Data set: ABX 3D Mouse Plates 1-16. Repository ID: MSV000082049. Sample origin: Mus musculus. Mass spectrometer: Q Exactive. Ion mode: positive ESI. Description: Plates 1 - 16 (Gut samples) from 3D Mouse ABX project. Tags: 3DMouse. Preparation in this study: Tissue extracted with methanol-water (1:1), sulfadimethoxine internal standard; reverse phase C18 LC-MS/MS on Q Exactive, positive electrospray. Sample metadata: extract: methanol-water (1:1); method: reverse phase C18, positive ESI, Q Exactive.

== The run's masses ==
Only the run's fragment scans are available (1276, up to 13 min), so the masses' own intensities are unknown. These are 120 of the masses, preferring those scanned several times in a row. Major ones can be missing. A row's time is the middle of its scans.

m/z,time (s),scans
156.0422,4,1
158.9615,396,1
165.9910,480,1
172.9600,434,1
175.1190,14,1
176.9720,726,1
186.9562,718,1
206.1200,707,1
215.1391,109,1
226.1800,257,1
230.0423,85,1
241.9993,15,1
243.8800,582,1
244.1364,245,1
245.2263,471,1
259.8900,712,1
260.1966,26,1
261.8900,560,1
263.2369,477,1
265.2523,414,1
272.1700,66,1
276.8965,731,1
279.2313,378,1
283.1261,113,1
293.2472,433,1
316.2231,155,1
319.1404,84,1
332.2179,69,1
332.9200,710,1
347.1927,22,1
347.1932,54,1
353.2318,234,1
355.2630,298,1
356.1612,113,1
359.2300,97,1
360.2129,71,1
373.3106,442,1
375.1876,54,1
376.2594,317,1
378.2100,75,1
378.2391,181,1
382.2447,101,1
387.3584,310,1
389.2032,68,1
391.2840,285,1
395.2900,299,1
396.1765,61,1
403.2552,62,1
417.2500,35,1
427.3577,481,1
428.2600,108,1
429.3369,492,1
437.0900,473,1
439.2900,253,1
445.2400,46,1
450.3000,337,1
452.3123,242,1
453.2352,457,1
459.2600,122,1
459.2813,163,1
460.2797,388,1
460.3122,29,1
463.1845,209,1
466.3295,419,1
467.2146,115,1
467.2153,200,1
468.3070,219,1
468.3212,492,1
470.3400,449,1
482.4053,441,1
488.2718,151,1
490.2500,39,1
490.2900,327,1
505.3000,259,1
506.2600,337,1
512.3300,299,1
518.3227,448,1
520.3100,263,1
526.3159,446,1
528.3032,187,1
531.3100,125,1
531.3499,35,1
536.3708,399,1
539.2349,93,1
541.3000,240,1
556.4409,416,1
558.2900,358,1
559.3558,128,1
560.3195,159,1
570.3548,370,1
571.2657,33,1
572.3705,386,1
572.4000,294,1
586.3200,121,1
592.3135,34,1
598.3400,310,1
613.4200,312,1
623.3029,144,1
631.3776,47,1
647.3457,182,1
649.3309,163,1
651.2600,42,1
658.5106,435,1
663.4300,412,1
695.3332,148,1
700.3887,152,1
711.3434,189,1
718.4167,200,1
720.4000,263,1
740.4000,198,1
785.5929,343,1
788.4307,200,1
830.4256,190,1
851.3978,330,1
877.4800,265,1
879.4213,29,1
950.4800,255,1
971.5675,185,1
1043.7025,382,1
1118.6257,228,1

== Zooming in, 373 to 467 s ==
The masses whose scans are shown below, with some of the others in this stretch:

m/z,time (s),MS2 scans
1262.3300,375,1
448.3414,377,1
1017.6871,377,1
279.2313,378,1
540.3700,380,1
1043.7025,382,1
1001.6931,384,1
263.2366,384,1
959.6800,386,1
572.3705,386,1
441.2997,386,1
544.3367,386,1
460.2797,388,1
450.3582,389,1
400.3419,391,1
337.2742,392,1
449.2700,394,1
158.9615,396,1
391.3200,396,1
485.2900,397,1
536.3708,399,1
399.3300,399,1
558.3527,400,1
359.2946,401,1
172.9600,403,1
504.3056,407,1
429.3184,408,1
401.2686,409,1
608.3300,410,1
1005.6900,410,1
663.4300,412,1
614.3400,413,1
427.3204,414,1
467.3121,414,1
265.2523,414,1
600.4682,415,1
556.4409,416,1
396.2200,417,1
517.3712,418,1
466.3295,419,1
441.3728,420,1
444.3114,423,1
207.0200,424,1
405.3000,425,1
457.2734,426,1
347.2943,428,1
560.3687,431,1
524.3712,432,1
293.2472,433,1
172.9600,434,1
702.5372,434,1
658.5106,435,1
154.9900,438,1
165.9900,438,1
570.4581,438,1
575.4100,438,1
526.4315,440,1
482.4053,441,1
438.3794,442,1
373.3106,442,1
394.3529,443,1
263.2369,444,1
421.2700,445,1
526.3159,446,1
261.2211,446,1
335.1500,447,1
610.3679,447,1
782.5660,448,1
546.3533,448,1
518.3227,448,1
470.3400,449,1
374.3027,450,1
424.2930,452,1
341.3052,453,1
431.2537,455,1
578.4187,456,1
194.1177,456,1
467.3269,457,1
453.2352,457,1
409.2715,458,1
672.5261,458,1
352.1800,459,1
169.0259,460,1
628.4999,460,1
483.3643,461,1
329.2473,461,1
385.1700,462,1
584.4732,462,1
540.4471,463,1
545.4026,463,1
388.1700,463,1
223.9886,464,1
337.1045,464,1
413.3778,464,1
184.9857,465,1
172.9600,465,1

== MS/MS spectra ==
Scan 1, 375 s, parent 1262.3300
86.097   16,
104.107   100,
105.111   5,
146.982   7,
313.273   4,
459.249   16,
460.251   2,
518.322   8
By mass alone: 104.107 C5H14NO+, 86.097 C5H12N+.

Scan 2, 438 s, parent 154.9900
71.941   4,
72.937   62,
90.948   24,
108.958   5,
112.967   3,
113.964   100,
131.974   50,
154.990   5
Likely inorganic or metal-containing ion. (p = 0.80)

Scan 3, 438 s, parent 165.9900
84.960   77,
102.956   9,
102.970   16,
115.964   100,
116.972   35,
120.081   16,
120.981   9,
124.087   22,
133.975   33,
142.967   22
Likely inorganic or metal-containing ion. A better scan would help confirm this. (p = 0.78)

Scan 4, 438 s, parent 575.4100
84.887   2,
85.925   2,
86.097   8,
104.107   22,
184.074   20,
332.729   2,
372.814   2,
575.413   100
By mass alone: 104.107 C5H14NO+, 86.097 C5H12N+.

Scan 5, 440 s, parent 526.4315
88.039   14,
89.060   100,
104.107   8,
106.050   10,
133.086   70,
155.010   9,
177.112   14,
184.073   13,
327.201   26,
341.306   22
Ion C27H60NO8+, likely [M+NH4]+ of C27H56O8; structure open. (p = 0.80).
Fragment ions:
327.201 = C14H31O8+ (C13H29N lost)
Ranked candidates for C27H56O8 [M+NH4]+:
CCCCCCCCCCCCCOCCOCCOCCOCCOCCOCCOCCO: 22%
CCCCCCCCCCCC(C)OCCOCCOCCOCCOCCOCCOCCO (in silico): 6%
CC(C)CCCCCCCCCCOCCOCCOCCOCCOCCOCCOCCO: 4%
none of these: 68%

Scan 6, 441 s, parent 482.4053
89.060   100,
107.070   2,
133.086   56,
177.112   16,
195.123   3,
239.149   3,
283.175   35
Ion C25H56NO7+, likely [M+NH4]+ of C25H52O7; structure open. (p = 0.89). Likely class: Organooxygen compounds.
Fragment ions:
283.175 = C12H27O7+ (C13H29N lost)
Ranked candidates for C25H52O7 [M+NH4]+:
CCCCCCCCCCCCCOCCOCCOCCOCCOCCOCCO: 27%
CCCCCCCCCCCC(C)OCCOCCOCCOCCOCCOCCO (in silico): 8%
none of these: 65%

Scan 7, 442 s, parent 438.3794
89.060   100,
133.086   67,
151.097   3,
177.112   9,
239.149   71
Ion C23H52NO6+, likely [M+NH4]+ of C23H48O6; structure open. (p = 0.89). Likely class: Organooxygen compounds.
Fragment ions:
239.149 = C10H23O6+ (C13H29N lost)
Ranked candidates for C23H48O6 [M+NH4]+:
2-[2-[2-[2-(2-tridecoxyethoxy)ethoxy]ethoxy]ethoxy]ethanol, CCCCCCCCCCCCCOCCOCCOCCOCCOCCO: 20%
CCCCCCCCCCCC(C)OCCOCCOCCOCCOCCO (in silico): 11%
none of these: 69%

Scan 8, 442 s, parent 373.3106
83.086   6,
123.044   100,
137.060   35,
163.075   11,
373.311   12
Best ion formula, uncertain: C25H41O2+. This ion alone may not settle the call. (p = 0.74).
Fragment ions:
373.311 = C25H41O2+ (precursor)
163.075 = C10H11O2+
137.060 = C8H9O2+
123.044 = C7H7O2+
83.086 = C6H11+

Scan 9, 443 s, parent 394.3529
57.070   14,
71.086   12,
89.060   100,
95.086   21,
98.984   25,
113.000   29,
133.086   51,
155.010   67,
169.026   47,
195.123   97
Best ion formula, uncertain: C21H48NO5+. (p = 0.67). Likely class: Organooxygen compounds.
Fragment ions:
195.123 = C8H19O5+ (C13H29N lost)
95.086 = C7H11+
71.086 = C5H11+
57.070 = C4H9+
Ranked candidates for C21H44O5 [M+NH4]+:
2-[2-[2-(2-tridecoxyethoxy)ethoxy]ethoxy]ethanol, CCCCCCCCCCCCCOCCOCCOCCOCCO: 27%
2-[2-[2-(2-tridecan-7-yloxyethoxy)ethoxy]ethoxy]ethanol, CCCCCCC(CCCCCC)OCCOCCOCCOCCO: 4%
CCCCCCCCCCCC(C)OCCOCCOCCOCCO (in silico): 4%
none of these: 65%

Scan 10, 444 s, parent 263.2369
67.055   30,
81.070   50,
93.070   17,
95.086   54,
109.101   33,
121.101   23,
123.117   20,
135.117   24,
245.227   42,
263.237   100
The ion is C18H31O+. (p = 1.00). Likely class: Fatty Acyls.
Fragment ions:
263.237 = C18H31O+ (precursor)
245.227 = C18H29+ (H2O lost)
135.117 = C10H15+ (C8H16O lost)
123.117 = C9H15+ (C9H16O lost)
121.101 = C9H13+ (C9H18O lost)
109.101 = C8H13+ (C10H18O lost)
95.086 = C7H11+ (C11H20O lost)
93.070 = C7H9+ (C11H22O lost)
81.070 = C6H9+ (C12H22O lost)
67.055 = C5H7+ (C13H24O lost)

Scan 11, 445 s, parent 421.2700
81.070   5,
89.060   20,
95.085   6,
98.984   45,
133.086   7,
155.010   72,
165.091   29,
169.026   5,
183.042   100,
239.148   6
Best ion formula, uncertain: C21H42O6P+. (p = 0.58).
Fragment ions:
183.042 = C5H12O5P+
169.026 = C4H10O5P+
165.091 = C10H13O2+
155.010 = C3H8O5P+
98.984 = H4O4P+
95.085 = C7H11+
81.070 = C6H9+

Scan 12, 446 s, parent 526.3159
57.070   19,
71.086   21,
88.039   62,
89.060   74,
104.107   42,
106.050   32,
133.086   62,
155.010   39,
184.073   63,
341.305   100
Best ion formula, uncertain: C24H49NO9P+. A better scan would help confirm this. (p = 0.52).
Fragment ions:
341.305 = C21H41O3+ (C3H8NO6P lost)
184.073 = C5H15NO4P+
155.010 = C3H8O5P+
133.086 = C6H13O3+
106.050 = C3H8NO3+
104.107 = C5H14NO+
89.060 = C4H9O2+
88.039 = C3H6NO2+
71.086 = C5H11+
57.070 = C4H9+

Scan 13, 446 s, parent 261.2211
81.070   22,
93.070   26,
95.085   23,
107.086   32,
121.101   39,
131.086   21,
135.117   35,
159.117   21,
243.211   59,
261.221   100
Tentatively the lipid FA 18:3 (C18H30O2, [M+H-H2O]+). (p = 0.53).
Fragment ions:
261.221 = C18H29O+ (precursor)
243.211 = C18H27+ (H2O lost)
159.117 = C12H15+ (C6H14O lost)
135.117 = C10H15+ (C8H14O lost)
131.086 = C10H11+ (C8H18O lost)
121.101 = C9H13+ (C9H16O lost)
107.086 = C8H11+ (C10H18O lost)
95.085 = C7H11+ (C11H18O lost)
93.070 = C7H9+ (C11H20O lost)
81.070 = C6H9+ (C12H20O lost)

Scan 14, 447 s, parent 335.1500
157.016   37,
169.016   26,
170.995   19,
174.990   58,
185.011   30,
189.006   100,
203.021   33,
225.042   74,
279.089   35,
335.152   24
Probably not a sample metabolite as such: nickel adduct ion, NiC16H27N3O+. (p = 0.84)

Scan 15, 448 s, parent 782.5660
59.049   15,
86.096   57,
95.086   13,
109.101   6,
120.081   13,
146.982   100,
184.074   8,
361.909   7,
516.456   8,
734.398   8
Best ion formula, uncertain: C42H82NNaO8P+. (p = 0.51).
Fragment ions:
516.456 = C30H63NO3P+
146.982 = C2H5NaO4P+
120.081 = C8H10N+
109.101 = C8H13+
95.086 = C7H11+
86.096 = C5H12N+
59.049 = C3H7O+

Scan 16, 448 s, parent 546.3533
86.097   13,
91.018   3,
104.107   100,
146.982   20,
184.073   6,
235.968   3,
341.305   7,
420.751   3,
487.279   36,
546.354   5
Ion C26H54NNaO7P+, likely [M+Na]+ of C26H54NO7P; structure open. (p = 0.97). Likely class: Glycerophospholipids.
Fragment ions:
546.354 = C26H54NNaO7P+ (precursor)
487.279 = C23H45NaO7P+ (C3H9N lost)
341.305 = C21H41O3+
146.982 = C2H5NaO4P+
104.107 = C5H14NO+
86.097 = C5H12N+

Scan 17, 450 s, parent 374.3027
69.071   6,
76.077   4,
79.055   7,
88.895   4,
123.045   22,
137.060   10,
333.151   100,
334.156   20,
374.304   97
The ion is C22H41NNaO2+. This ion alone may not settle the call. Much of the strong signal is not assigned to this ion.

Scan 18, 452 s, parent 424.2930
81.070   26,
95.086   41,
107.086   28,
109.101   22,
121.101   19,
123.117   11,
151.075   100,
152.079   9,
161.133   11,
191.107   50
Best ion formula, uncertain: C28H39O3+. What was isolated is the M+1 isotope of that ion. (p = 0.52)

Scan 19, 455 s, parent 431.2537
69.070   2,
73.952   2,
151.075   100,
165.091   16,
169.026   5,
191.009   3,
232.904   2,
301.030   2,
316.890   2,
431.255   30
Best ion formula, uncertain: C24H35N2O5+. A better scan would help confirm this. (p = 0.88).
Fragment ions:
431.255 = C24H35N2O5+ (precursor)
165.091 = C10H13O2+
151.075 = C9H11O2+

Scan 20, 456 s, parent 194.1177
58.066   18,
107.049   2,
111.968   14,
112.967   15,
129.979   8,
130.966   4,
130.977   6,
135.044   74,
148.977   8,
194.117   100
Ion C11H16NO2+, likely [M]+ of C11H16NO2; structure open. (p = 0.74).
Fragment ions:
194.117 = C11H16NO2+ (precursor)
135.044 = C8H7O2+ (C3H9N lost)
58.066 = C3H8N+ (C8H8O2 lost)
Ranked candidates for C11H16NO2 [M]+:
(4-carboxyphenyl)methyl-trimethylazanium, C[N+](C)(C)Cc1ccc(C(=O)O)cc1: 51%
none of these: 49%

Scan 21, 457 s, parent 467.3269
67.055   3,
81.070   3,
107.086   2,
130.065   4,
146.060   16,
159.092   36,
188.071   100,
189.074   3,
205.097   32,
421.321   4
Tentatively the lipid FA 18:2 amide of tryptophan (C29H42N2O3, [M+H]+). (p = 0.69).
Fragment ions:
421.321 = C28H41N2O+ (CH2O2 lost)
205.097 = C11H13N2O2+
188.071 = C11H10NO2+
159.092 = C10H11N2+
146.060 = C9H8NO+
130.065 = C9H8N+

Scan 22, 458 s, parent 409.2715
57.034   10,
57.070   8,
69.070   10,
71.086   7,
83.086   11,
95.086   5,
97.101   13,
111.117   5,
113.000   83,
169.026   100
Ion C20H42O6P+, likely [M+H]+ of C20H41O6P; structure open. (p = 0.90).
Fragment ions:
169.026 = C4H10O5P+
113.000 = CH6O4P+
111.117 = C8H15+
97.101 = C7H13+
95.086 = C7H11+
83.086 = C6H11+
71.086 = C5H11+
69.070 = C5H9+
57.070 = C4H9+
57.034 = C3H5O+
Ranked candidates for C20H41O6P [M+H]+:
CCCCCCCCCCCCCCCC1OCC(COP(=O)(O)OC)O1 (in silico): 19%
none of these: 81%

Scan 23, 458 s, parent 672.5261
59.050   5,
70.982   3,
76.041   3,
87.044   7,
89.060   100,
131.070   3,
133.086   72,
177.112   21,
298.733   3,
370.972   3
Ion C34H74NO11+, likely [M+NH4]+ of C34H70O11; structure open. (p = 0.90). Likely class: Organooxygen compounds.
Fragment ions:
177.112 = C8H17O4+
133.086 = C6H13O3+
89.060 = C4H9O2+
87.044 = C4H7O2+
59.050 = C3H7O+
Ranked candidates for C34H70O11 [M+NH4]+:
CCCCCCCCCCCCCCOCCOCCOCCOCCOCCOCCOCCOCCOCCOCCO: 28%
CCCCCCCCCCCCC(C)OCCOCCOCCOCCOCCOCCOCCOCCOCCOCCO (in silico): 5%
none of these: 67%

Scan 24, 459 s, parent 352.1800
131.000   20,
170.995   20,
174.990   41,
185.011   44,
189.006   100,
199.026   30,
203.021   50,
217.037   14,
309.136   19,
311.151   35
Likely metal adduct ion. (p = 0.76)

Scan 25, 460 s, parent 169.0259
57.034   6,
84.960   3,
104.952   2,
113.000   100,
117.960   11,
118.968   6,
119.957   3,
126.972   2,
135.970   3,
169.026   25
Ion C4H10O5P+, likely [M+H]+ of C4H9O5P; structure open. (p = 0.84). Likely class: Organic phosphoric acids and derivatives. A better scan would help confirm this.
Fragment ions:
169.026 = C4H10O5P+ (precursor)
113.000 = CH6O4P+ (C3H4O lost)
57.034 = C3H5O+ (CH5O4P lost)
Ranked candidates for C4H9O5P [M+H]+:
methyl oxiran-2-ylmethyl hydrogen phosphate, COP(=O)(O)OCC1CO1: 12%
COP1(=O)OCC(O)CO1: 3%
none of these: 85%

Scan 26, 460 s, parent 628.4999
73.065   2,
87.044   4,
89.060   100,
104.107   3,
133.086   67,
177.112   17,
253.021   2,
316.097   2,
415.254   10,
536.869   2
[M+NH4]+ of C32H66O10; a weak lead is CCCCCCCCCCCCCCOCCOCCOCCOCCOCCOCCOCCOCCOCCO or something close to it. (p = 0.66). Likely class: Organooxygen compounds.
Fragment ions:
415.254 = C18H39O10+
177.112 = C8H17O4+
133.086 = C6H13O3+
89.060 = C4H9O2+

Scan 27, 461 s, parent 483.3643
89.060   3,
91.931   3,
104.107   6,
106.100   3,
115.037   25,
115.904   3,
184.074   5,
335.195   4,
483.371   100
By mass alone: 104.107 C5H14NO+, 89.060 C4H9O2+.

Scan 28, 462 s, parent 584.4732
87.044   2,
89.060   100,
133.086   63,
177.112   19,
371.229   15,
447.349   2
[M+NH4]+ of C30H62O9; a weak lead is CCCCCCCCCCCCCCOCCOCCOCCOCCOCCOCCOCCOCCO or something close to it. (p = 0.60). Likely class: Organooxygen compounds.
Fragment ions:
371.229 = C16H35O9+
177.112 = C8H17O4+
133.086 = C6H13O3+
89.060 = C4H9O2+

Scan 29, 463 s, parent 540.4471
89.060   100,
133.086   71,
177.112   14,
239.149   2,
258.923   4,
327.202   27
[M+NH4]+ of C28H58O8; a weak lead is CCCCCCCCCCCCCCOCCOCCOCCOCCOCCOCCOCCO or something close to it. (p = 0.61). Likely class: Organooxygen compounds.
Fragment ions:
327.202 = C14H31O8+

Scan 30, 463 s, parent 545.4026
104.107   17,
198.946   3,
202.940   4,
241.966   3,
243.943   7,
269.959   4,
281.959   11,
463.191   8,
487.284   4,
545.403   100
Elutes with scan 29, and together they fit one molecule, C28H58O8, as [M+NH4]+ there and [M+Na]+ here. That would make the ion C28H58NaO8+.

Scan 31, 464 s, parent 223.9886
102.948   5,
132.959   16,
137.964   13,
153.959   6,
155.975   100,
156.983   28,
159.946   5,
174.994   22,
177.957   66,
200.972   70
Likely inorganic or metal-containing ion. (p = 0.80)

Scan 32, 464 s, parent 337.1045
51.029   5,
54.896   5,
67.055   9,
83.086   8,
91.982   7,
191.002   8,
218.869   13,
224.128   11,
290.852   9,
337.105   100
Best ion formula, uncertain: C18H18NaO5+. A better scan would help confirm this.

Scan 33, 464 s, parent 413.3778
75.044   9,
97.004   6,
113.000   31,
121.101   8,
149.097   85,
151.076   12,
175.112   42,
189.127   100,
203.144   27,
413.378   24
Best ion formula, uncertain: C29H49O+. (p = 0.74).
Fragment ions:
413.378 = C29H49O+ (precursor)
203.144 = C14H19O+
189.127 = C13H17O+
175.112 = C12H15O+
149.097 = C10H13O+
121.101 = C9H13+

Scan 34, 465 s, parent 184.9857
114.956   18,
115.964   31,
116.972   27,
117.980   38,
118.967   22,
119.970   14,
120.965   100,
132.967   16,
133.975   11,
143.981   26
Likely inorganic or metal-containing ion. (p = 0.80)

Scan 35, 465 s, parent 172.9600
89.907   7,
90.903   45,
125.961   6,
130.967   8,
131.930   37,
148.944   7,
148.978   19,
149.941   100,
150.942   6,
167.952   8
Likely inorganic or metal-containing ion. (p = 0.80)

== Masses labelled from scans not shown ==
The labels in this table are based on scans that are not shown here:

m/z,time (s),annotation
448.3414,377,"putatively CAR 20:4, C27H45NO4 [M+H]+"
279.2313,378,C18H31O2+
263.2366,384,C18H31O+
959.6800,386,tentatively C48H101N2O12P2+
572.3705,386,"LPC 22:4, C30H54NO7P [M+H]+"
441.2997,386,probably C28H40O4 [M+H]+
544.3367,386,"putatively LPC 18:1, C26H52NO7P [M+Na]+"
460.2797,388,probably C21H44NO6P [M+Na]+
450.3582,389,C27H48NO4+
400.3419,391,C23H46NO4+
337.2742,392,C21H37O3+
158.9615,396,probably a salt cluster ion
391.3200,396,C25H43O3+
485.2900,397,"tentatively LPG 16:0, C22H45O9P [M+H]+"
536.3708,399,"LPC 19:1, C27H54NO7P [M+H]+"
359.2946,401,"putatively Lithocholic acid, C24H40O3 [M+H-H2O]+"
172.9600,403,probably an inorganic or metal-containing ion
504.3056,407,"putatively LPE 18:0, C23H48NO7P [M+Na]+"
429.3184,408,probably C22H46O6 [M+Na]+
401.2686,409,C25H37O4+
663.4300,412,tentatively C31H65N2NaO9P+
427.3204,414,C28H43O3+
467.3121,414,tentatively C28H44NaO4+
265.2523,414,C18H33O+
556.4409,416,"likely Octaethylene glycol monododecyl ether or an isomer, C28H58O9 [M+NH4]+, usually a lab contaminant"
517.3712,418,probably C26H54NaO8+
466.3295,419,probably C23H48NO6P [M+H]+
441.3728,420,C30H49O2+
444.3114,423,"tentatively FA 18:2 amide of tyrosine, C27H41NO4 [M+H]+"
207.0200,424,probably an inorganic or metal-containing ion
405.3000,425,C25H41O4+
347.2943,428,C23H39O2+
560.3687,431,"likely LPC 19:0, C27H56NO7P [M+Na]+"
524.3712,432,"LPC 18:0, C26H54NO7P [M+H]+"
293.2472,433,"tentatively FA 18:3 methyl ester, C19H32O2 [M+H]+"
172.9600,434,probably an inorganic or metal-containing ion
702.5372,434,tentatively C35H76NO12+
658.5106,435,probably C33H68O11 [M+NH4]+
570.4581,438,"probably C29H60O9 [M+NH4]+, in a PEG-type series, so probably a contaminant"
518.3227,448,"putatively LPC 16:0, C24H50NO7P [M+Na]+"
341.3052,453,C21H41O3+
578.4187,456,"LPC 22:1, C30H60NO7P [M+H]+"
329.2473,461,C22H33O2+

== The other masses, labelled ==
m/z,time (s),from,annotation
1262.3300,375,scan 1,no label
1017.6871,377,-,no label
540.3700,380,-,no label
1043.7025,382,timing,probably [2M+H]+ of the molecule that gives 544.3367 (putatively LPC 18:1)
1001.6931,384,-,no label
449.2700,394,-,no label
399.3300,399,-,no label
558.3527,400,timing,probably [M+Na]+ of the molecule that gives 536.3708 (LPC 19:1)
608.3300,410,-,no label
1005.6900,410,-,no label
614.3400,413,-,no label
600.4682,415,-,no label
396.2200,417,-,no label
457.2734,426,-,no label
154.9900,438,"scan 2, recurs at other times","probably an inorganic or metal-containing ion (perhaps background, or a peak's tail)"
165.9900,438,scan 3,probably an inorganic or metal-containing ion
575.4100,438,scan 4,no label
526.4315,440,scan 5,"probably C27H56O8 [M+NH4]+, in a PEG-type series, so probably a contaminant"
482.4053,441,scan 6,"probably C25H52O7 [M+NH4]+, in a PEG-type series, so probably a contaminant"
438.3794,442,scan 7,"probably C23H48O6 [M+NH4]+, in a PEG-type series, so probably a contaminant"
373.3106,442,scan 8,tentatively C25H41O2+
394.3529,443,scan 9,"tentatively C21H48NO5+, in a PEG-type series, so probably a contaminant"
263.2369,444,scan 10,C18H31O+
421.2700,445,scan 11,tentatively C21H42O6P+
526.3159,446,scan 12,tentatively C24H49NO9P+
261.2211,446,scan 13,"tentatively FA 18:3, C18H30O2 [M+H-H2O]+"
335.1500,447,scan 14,probably a nickel adduct ion
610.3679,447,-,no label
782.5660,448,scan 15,tentatively C42H82NNaO8P+
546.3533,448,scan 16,probably C26H54NO7P [M+Na]+
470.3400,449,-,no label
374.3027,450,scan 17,probably C22H41NNaO2+ (the spectrum may be mixed)
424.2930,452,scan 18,perhaps an isotope peak of C28H39O3+
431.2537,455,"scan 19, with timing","tentatively C24H35N2O5+, though it may just be [M+Na]+ of the molecule that gives 409.2715 (C20H41O6P)"
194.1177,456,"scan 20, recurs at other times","probably C11H16NO2 [M]+ (perhaps background, or a peak's tail)"
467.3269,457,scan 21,"tentatively FA 18:2 amide of tryptophan, C29H42N2O3 [M+H]+"
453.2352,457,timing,probably [M+2Na-H]+ of the molecule that gives 409.2715 (C20H41O6P)
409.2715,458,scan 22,probably C20H41O6P [M+H]+
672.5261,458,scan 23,"probably C34H70O11 [M+NH4]+, in a PEG-type series, so probably a contaminant"
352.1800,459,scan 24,probably a metal adduct ion
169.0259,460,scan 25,probably C4H9O5P [M+H]+
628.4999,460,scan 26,"tentatively CCCCCCCCCCCCCCOCCOCCOCCOCCOCCOCCOCCOCCOCCO or an isomer, C32H66O10 [M+NH4]+, usually a lab contaminant"
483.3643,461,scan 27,no label
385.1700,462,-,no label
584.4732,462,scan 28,"tentatively CCCCCCCCCCCCCCOCCOCCOCCOCCOCCOCCOCCOCCO or an isomer, C30H62O9 [M+NH4]+, usually a lab contaminant"
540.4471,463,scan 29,"tentatively CCCCCCCCCCCCCCOCCOCCOCCOCCOCCOCCOCCO or an isomer, C28H58O8 [M+NH4]+, usually a lab contaminant"
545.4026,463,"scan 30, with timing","probably [M+Na]+ of the molecule that gives 540.4471 (tentatively CCCCCCCCCCCCCCOCCOCCOCCOCCOCCOCCOCCO or an isomer), usually a lab contaminant"
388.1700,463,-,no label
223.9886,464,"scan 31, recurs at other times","probably an inorganic or metal-containing ion (perhaps background, or a peak's tail)"
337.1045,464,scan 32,tentatively C18H18NaO5+
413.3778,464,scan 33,tentatively C29H49O+
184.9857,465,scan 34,probably an inorganic or metal-containing ion
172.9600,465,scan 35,probably an inorganic or metal-containing ion

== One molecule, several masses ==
- At 386 s, 2 masses probably come from one molecule, putatively LPC 18:1 (C26H52NO7P): 544.3367 [M+Na]+ and 1043.7025 [2M+H]+.
- At 399 s, 2 masses probably come from one molecule, LPC 19:1 (C27H54NO7P): 536.3708 [M+H]+ and 558.3527 [M+Na]+.
- At 458 s, 2 masses probably come from one molecule, C20H41O6P: 409.2715 [M+H]+ and 453.2352 [M+2Na-H]+.
- At 463 s, 2 masses probably come from one molecule, tentatively CCCCCCCCCCCCCCOCCOCCOCCOCCOCCOCCOCCO or an isomer (C28H58O8), usually a lab contaminant: 540.4471 [M+NH4]+ and 545.4026 [M+Na]+.